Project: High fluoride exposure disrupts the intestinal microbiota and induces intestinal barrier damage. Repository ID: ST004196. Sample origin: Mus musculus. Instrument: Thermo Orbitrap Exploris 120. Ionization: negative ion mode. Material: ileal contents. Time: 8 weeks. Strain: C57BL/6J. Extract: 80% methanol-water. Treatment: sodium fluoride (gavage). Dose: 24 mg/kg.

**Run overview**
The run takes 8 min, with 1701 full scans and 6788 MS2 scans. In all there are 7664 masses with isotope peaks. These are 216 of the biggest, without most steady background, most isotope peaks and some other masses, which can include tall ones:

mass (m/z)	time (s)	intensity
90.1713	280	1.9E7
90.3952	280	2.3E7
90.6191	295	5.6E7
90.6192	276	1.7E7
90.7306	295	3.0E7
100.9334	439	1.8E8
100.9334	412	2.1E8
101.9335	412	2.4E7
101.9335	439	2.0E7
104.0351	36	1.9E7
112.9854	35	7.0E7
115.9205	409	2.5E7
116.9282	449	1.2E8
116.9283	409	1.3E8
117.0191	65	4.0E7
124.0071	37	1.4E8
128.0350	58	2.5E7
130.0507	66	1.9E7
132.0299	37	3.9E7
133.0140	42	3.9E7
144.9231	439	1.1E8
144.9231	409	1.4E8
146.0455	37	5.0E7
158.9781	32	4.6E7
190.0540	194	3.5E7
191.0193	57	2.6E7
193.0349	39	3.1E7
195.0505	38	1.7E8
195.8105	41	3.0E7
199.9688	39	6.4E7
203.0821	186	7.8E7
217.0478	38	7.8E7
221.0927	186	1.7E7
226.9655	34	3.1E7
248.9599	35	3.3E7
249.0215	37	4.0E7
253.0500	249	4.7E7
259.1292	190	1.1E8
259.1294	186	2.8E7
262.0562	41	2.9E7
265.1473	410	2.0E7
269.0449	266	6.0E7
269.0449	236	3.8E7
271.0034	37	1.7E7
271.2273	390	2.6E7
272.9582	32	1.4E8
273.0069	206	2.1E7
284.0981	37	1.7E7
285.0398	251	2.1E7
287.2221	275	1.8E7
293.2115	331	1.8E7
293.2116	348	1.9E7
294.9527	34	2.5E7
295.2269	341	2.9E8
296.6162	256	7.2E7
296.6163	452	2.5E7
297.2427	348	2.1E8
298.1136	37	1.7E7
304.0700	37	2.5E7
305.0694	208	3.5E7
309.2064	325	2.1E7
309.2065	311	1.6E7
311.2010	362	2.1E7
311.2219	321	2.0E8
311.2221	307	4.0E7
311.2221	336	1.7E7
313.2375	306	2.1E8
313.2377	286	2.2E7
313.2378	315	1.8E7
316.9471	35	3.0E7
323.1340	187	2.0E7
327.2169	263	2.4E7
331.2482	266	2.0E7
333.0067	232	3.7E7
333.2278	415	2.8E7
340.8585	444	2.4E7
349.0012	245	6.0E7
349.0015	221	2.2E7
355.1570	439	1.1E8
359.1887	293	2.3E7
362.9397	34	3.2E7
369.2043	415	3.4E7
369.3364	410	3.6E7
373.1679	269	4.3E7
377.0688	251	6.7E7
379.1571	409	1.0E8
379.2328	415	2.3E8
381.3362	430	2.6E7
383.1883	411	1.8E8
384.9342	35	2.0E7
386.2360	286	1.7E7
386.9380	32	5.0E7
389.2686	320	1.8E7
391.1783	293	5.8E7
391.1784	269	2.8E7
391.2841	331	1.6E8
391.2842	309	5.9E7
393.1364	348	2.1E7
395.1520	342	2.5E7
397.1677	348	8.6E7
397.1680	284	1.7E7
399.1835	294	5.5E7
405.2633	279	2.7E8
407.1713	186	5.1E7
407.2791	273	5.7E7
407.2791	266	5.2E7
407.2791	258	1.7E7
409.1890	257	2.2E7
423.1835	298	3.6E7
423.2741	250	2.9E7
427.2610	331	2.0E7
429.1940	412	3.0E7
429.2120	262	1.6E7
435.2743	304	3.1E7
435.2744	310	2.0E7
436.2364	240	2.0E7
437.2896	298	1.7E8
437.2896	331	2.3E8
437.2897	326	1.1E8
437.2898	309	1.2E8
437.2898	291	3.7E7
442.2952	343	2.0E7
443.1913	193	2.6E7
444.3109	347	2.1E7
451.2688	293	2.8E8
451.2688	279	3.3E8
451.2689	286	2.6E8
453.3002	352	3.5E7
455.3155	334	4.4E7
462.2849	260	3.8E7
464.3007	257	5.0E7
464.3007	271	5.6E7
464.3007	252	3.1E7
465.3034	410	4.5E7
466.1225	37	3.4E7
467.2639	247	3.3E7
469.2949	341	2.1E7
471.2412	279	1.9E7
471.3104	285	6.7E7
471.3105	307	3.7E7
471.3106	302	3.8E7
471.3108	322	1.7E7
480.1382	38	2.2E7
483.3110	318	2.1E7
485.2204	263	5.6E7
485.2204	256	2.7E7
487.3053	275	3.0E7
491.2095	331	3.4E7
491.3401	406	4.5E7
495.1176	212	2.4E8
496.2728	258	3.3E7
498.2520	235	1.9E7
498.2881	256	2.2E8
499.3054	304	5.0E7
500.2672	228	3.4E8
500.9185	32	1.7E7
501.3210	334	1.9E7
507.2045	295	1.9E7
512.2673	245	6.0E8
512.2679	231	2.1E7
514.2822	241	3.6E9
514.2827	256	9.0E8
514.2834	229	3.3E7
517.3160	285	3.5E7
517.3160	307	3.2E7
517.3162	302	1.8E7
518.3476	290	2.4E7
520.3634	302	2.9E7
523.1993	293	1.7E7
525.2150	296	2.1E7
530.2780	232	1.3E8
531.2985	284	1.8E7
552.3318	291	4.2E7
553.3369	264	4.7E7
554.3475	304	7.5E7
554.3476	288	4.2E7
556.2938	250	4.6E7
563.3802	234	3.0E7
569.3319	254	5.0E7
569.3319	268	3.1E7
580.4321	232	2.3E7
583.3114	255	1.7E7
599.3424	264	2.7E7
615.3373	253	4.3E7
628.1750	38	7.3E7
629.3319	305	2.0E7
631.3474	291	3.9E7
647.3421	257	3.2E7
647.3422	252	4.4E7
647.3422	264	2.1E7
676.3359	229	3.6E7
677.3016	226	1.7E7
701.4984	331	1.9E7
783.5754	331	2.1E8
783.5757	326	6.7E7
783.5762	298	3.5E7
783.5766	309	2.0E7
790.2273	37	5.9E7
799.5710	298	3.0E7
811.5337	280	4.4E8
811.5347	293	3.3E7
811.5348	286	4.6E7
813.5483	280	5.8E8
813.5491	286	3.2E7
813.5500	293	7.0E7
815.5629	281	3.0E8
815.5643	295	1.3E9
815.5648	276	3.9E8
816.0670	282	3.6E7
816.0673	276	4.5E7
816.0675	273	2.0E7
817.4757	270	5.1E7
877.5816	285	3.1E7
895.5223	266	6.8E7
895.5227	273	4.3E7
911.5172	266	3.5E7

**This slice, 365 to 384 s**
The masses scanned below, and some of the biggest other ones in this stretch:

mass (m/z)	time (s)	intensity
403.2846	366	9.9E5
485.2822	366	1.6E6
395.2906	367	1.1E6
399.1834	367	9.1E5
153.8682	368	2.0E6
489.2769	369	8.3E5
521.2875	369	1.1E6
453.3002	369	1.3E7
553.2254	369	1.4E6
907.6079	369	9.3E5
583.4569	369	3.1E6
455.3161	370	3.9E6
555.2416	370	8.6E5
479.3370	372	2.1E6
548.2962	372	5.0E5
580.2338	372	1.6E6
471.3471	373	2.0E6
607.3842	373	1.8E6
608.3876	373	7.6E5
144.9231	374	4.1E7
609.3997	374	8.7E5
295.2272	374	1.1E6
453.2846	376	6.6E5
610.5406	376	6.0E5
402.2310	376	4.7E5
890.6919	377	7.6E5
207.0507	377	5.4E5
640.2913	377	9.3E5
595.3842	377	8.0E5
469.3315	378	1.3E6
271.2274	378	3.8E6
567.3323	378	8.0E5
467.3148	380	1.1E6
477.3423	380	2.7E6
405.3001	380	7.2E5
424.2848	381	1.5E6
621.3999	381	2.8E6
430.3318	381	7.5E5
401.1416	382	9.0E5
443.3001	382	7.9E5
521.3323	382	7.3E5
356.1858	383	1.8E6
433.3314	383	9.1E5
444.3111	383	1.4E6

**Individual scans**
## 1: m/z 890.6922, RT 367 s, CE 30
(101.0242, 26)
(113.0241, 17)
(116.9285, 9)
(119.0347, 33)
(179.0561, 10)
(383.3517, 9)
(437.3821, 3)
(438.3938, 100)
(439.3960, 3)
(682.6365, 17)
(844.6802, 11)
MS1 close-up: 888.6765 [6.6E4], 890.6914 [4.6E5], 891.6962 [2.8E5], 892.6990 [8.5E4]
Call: Ion formula C49H96NO12-; adduct and structure open. Estimated probability 0.99.
Assigned peaks: 101.0242 C4H5O3- | 113.0241 C5H5O3- | 119.0347 C4H7O4- | 179.0561 C6H11O6- | 383.3517 C24H47O3- | 438.3938 C27H52NO3-

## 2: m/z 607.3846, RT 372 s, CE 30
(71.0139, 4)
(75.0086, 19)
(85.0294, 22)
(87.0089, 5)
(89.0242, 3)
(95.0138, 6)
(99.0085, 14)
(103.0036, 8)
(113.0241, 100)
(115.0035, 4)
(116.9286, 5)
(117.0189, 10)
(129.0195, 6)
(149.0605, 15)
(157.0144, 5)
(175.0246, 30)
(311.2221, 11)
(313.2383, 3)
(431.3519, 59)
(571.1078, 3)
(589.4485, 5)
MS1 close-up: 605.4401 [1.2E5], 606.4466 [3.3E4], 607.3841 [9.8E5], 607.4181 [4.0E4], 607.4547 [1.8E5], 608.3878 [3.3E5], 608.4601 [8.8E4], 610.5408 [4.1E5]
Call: Ion formula C34H55O9-; adduct and structure open. Estimated probability 0.99.
Assigned peaks: 71.0139 C3H3O2- | 75.0086 C2H3O3- | 85.0294 C4H5O2- | 87.0089 C3H3O3- | 95.0138 C5H3O2- | 99.0085 C4H3O3- | 103.0036 C3H3O4- | 113.0241 C5H5O3- | 117.0189 C4H5O4- | 129.0195 C5H5O4- | 149.0605 C9H9O2- | 157.0144 C6H5O5- | 175.0246 C6H7O6- | 311.2221 C18H31O4- | 431.3519 C28H47O3-

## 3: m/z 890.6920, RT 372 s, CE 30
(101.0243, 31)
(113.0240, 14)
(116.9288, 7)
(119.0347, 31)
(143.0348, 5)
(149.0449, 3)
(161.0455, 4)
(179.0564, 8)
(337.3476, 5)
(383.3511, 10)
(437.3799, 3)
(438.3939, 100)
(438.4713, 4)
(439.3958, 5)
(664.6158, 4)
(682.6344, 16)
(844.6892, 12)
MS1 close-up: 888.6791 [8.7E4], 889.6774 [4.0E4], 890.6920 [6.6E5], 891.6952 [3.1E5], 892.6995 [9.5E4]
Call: Ion formula C49H96NO12-; adduct and structure open. Estimated probability 0.99.
Assigned peaks: 101.0243 C4H5O3- | 113.0240 C5H5O3- | 119.0347 C4H7O4- | 143.0348 C6H7O4- | 179.0564 C6H11O6- | 337.3476 C23H45O- | 438.3939 C27H52NO3- | 682.6344 C42H84NO5-

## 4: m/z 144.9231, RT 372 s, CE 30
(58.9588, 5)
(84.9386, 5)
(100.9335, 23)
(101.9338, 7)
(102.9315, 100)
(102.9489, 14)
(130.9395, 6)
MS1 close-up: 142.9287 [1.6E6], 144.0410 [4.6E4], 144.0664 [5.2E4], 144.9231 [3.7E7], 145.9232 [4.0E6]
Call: Likely inorganic or metal-containing ion. Estimated probability 0.80.

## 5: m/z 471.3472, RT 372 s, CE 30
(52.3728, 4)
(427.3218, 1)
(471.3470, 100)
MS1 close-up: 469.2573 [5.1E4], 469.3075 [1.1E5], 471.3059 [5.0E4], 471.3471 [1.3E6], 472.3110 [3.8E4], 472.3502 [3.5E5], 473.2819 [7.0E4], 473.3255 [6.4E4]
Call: Best ion formula, uncertain: C30H47O4-. This scan alone may not settle the call.

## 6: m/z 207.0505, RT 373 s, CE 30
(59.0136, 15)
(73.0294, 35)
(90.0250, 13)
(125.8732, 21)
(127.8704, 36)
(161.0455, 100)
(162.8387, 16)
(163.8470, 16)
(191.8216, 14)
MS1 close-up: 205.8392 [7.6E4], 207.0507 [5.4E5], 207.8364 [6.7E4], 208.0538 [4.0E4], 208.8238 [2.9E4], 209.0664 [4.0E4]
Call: Ion formula C7H11O7-; adduct and structure open. Estimated probability 0.99.
Assigned peaks: 59.0136 C2H3O2- | 73.0294 C3H5O2- | 161.0455 C6H9O5- (loss of CH2O2)

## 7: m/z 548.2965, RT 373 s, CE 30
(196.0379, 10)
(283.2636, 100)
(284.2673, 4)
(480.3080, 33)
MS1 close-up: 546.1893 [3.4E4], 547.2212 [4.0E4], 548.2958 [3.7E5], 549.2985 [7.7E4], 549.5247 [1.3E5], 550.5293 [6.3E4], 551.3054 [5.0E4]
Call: Formula candidates: C28H42N3O8- 0.53. The first would be C28H43N3O8 as [M-H]-.

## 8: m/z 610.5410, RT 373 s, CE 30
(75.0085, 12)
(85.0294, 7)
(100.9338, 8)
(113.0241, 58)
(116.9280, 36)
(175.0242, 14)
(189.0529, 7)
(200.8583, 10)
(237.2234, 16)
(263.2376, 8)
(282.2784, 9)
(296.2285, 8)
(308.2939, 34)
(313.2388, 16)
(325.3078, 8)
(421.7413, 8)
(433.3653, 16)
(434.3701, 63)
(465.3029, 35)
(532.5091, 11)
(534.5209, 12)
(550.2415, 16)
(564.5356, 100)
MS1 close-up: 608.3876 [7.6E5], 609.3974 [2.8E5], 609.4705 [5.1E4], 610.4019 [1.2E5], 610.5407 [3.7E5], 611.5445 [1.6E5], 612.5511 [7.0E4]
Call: Best ion formula, uncertain: C37H72NO5-.

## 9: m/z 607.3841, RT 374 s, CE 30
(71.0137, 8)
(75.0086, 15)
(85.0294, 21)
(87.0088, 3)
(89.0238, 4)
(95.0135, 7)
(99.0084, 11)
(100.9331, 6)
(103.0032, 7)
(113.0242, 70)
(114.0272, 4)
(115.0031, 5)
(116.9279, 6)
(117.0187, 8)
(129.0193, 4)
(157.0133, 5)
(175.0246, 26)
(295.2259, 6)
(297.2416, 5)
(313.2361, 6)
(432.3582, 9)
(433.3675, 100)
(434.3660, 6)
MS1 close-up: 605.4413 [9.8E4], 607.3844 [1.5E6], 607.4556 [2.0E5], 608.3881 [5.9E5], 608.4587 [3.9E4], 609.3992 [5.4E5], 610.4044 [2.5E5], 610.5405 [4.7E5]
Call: Best ion formula, uncertain: C34H55O9-. Estimated probability 0.66.
Assigned peaks: 71.0137 C3H3O2- | 75.0086 C2H3O3- | 85.0294 C4H5O2- | 95.0135 C5H3O2- | 99.0084 C4H3O3- | 103.0032 C3H3O4- | 113.0242 C5H5O3- | 115.0031 C4H3O4- | 117.0187 C4H5O4- | 157.0133 C6H5O5- | 175.0246 C6H7O6- | 433.3675 C28H49O3-

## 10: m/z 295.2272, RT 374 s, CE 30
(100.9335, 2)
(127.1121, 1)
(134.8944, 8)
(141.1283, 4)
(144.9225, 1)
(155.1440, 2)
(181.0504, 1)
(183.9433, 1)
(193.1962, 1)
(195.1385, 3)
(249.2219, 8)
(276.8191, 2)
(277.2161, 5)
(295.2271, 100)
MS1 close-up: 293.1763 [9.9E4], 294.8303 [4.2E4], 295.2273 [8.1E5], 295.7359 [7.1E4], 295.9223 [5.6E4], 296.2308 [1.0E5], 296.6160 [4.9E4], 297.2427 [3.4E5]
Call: Ion formula C18H31O3-; adduct and structure open. Estimated probability 1.00. Likely class: Fatty Acyls.
Assigned peaks: 127.1121 C8H15O- | 141.1283 C9H17O- | 155.1440 C10H19O- | 193.1962 C14H25- | 195.1385 C12H19O2- | 249.2219 C17H29O- (loss of CH2O2) | 277.2161 C18H29O2- (loss of H2O) | 295.2271 C18H31O3- precursor

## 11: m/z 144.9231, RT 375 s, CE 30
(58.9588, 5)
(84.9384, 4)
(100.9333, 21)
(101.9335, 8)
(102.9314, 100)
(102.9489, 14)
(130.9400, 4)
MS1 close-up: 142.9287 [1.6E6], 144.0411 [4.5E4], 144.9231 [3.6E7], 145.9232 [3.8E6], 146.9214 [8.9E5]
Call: Likely inorganic or metal-containing ion. Estimated probability 0.80.

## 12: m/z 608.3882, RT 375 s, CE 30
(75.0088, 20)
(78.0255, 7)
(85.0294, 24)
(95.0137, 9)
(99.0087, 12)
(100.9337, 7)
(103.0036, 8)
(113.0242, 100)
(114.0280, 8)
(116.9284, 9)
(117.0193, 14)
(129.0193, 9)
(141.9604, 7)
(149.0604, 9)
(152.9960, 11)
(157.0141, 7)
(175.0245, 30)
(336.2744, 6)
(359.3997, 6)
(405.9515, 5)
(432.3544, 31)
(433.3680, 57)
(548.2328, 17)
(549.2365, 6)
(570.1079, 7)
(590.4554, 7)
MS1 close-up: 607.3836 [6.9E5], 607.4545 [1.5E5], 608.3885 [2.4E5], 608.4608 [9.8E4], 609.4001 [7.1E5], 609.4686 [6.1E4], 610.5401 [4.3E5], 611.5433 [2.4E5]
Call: Ion formula C34H55O9-; adduct and structure open. What was isolated is the M+1 isotope of that ion. Estimated probability 0.91.

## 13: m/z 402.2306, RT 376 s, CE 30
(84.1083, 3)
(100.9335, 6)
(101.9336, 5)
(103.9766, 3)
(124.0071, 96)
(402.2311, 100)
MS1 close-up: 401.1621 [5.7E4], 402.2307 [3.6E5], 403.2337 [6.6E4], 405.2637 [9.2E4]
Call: Best ion formula, uncertain: C20H36NO5S-. Estimated probability 0.81. Likely class: Fatty Acyls.
Assigned peaks: 124.0071 C2H6NO3S- | 402.2311 C20H36NO5S- precursor

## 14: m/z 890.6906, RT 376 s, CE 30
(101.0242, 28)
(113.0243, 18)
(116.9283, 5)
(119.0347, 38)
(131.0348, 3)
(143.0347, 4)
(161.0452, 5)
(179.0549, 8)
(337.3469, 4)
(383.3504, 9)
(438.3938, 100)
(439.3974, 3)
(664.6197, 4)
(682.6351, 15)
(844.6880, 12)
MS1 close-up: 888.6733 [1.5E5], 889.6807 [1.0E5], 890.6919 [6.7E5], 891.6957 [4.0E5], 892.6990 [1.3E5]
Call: Ion formula C49H96NO12-; adduct and structure open. Estimated probability 0.99.
Assigned peaks: 101.0242 C4H5O3- | 113.0243 C5H5O3- | 119.0347 C4H7O4- | 143.0347 C6H7O4- | 161.0452 C6H9O5- | 179.0549 C6H11O6- | 337.3469 C23H45O- | 438.3938 C27H52NO3- | 682.6351 C42H84NO5- | 844.6880 C48H94NO10- (loss of CH2O2)

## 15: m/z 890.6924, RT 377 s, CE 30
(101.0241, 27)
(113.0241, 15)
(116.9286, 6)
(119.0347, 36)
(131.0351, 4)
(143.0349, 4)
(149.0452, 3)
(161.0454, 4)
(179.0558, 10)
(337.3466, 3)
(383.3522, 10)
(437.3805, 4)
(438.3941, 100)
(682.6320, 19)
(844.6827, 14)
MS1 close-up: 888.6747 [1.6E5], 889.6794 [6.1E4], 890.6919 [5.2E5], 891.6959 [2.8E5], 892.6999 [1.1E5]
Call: Ion formula C49H96NO12-; adduct and structure open. Estimated probability 0.99.
Assigned peaks: 101.0241 C4H5O3- | 113.0241 C5H5O3- | 119.0347 C4H7O4- | 161.0454 C6H9O5- | 179.0558 C6H11O6- | 383.3522 C24H47O3- | 438.3941 C27H52NO3-

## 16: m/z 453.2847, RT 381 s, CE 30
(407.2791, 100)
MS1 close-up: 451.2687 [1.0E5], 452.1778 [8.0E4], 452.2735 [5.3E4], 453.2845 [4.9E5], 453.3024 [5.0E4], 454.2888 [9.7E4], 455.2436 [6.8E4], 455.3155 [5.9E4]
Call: Ion formula C25H41O7-; adduct and structure open. Estimated probability 0.99. Likely class: Steroids and steroid derivatives.
Assigned peaks: 407.2791 C24H39O5- (loss of CH2O2)

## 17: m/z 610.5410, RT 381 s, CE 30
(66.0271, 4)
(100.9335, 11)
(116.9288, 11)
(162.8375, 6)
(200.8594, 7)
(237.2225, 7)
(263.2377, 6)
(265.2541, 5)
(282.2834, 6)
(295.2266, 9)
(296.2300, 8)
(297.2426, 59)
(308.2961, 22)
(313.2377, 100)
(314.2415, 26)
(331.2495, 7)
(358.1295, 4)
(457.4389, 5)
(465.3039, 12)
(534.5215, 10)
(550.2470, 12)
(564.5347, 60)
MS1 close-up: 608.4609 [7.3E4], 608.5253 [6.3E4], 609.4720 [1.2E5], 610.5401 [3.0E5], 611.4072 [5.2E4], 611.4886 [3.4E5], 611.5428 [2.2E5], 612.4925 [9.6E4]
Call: Best ion formula, uncertain: C37H72NO5-. Estimated probability 0.77.
Assigned peaks: 237.2225 C16H29O- | 263.2377 C18H31O- | 265.2541 C18H33O- | 295.2266 C18H31O3- | 297.2426 C18H33O3- | 308.2961 C20H38NO- | 313.2377 C18H33O4- | 564.5347 C36H70NO3- (loss of CH2O2)

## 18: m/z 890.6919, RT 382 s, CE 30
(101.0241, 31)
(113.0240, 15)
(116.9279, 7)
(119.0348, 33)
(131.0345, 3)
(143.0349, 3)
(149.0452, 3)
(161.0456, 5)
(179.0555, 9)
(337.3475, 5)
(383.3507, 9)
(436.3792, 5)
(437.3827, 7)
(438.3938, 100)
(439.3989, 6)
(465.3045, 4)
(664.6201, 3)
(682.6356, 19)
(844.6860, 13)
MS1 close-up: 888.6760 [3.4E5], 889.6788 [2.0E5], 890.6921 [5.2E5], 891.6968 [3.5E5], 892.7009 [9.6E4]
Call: Ion formula C49H96NO12-; adduct and structure open. Estimated probability 0.99.
Assigned peaks: 101.0241 C4H5O3- | 113.0240 C5H5O3- | 119.0348 C4H7O4- | 161.0456 C6H9O5- | 179.0555 C6H11O6- | 337.3475 C23H45O- | 436.3792 C27H50NO3- | 438.3938 C27H52NO3- | 682.6356 C42H84NO5- | 844.6860 C48H94NO10- (loss of CH2O2)

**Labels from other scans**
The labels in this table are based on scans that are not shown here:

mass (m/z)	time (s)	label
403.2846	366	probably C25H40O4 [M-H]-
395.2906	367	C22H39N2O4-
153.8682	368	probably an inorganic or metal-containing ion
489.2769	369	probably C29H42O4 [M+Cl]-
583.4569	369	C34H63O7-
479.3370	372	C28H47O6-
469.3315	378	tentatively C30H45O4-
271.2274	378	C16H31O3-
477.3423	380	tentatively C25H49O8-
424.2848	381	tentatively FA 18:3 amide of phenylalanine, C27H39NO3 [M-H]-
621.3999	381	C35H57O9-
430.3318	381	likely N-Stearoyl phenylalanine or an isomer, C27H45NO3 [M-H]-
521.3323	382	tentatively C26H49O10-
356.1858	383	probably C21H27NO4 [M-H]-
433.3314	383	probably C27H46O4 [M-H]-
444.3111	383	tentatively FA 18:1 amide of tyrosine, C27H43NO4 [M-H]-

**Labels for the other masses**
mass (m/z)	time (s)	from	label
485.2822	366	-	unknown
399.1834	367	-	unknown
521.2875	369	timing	probably [M-H+HCOONa]- of the molecule that gives 489.2769 (C29H42O4)
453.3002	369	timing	probably [M-H]- of the molecule that gives 489.2769 (C29H42O4)
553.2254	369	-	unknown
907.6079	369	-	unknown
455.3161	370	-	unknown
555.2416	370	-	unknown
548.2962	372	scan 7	unknown
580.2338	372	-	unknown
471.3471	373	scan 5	tentatively C30H47O4-
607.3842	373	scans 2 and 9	C34H55O9-
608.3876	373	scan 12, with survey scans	probably an isotope peak of 607.3842
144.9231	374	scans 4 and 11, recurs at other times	probably an inorganic or metal-containing ion (perhaps background, or a peak's tail)
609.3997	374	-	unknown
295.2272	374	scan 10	C18H31O3-
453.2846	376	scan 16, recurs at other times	C25H41O7- (perhaps background, or a peak's tail)
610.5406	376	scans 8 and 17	tentatively C37H72NO5-
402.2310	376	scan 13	tentatively C20H36NO5S-
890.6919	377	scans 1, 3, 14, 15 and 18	C49H96NO12-
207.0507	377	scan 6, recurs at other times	C7H11O7- (perhaps background, or a peak's tail)
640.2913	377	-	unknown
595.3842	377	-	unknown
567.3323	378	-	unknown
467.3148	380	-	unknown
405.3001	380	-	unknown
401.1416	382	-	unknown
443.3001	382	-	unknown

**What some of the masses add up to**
- At 369 s, 3 masses probably come from one molecule, C29H42O4: 489.2769 [M+Cl]-, 453.3002 [M-H]- and 521.2875 [M-H+HCOONa]-.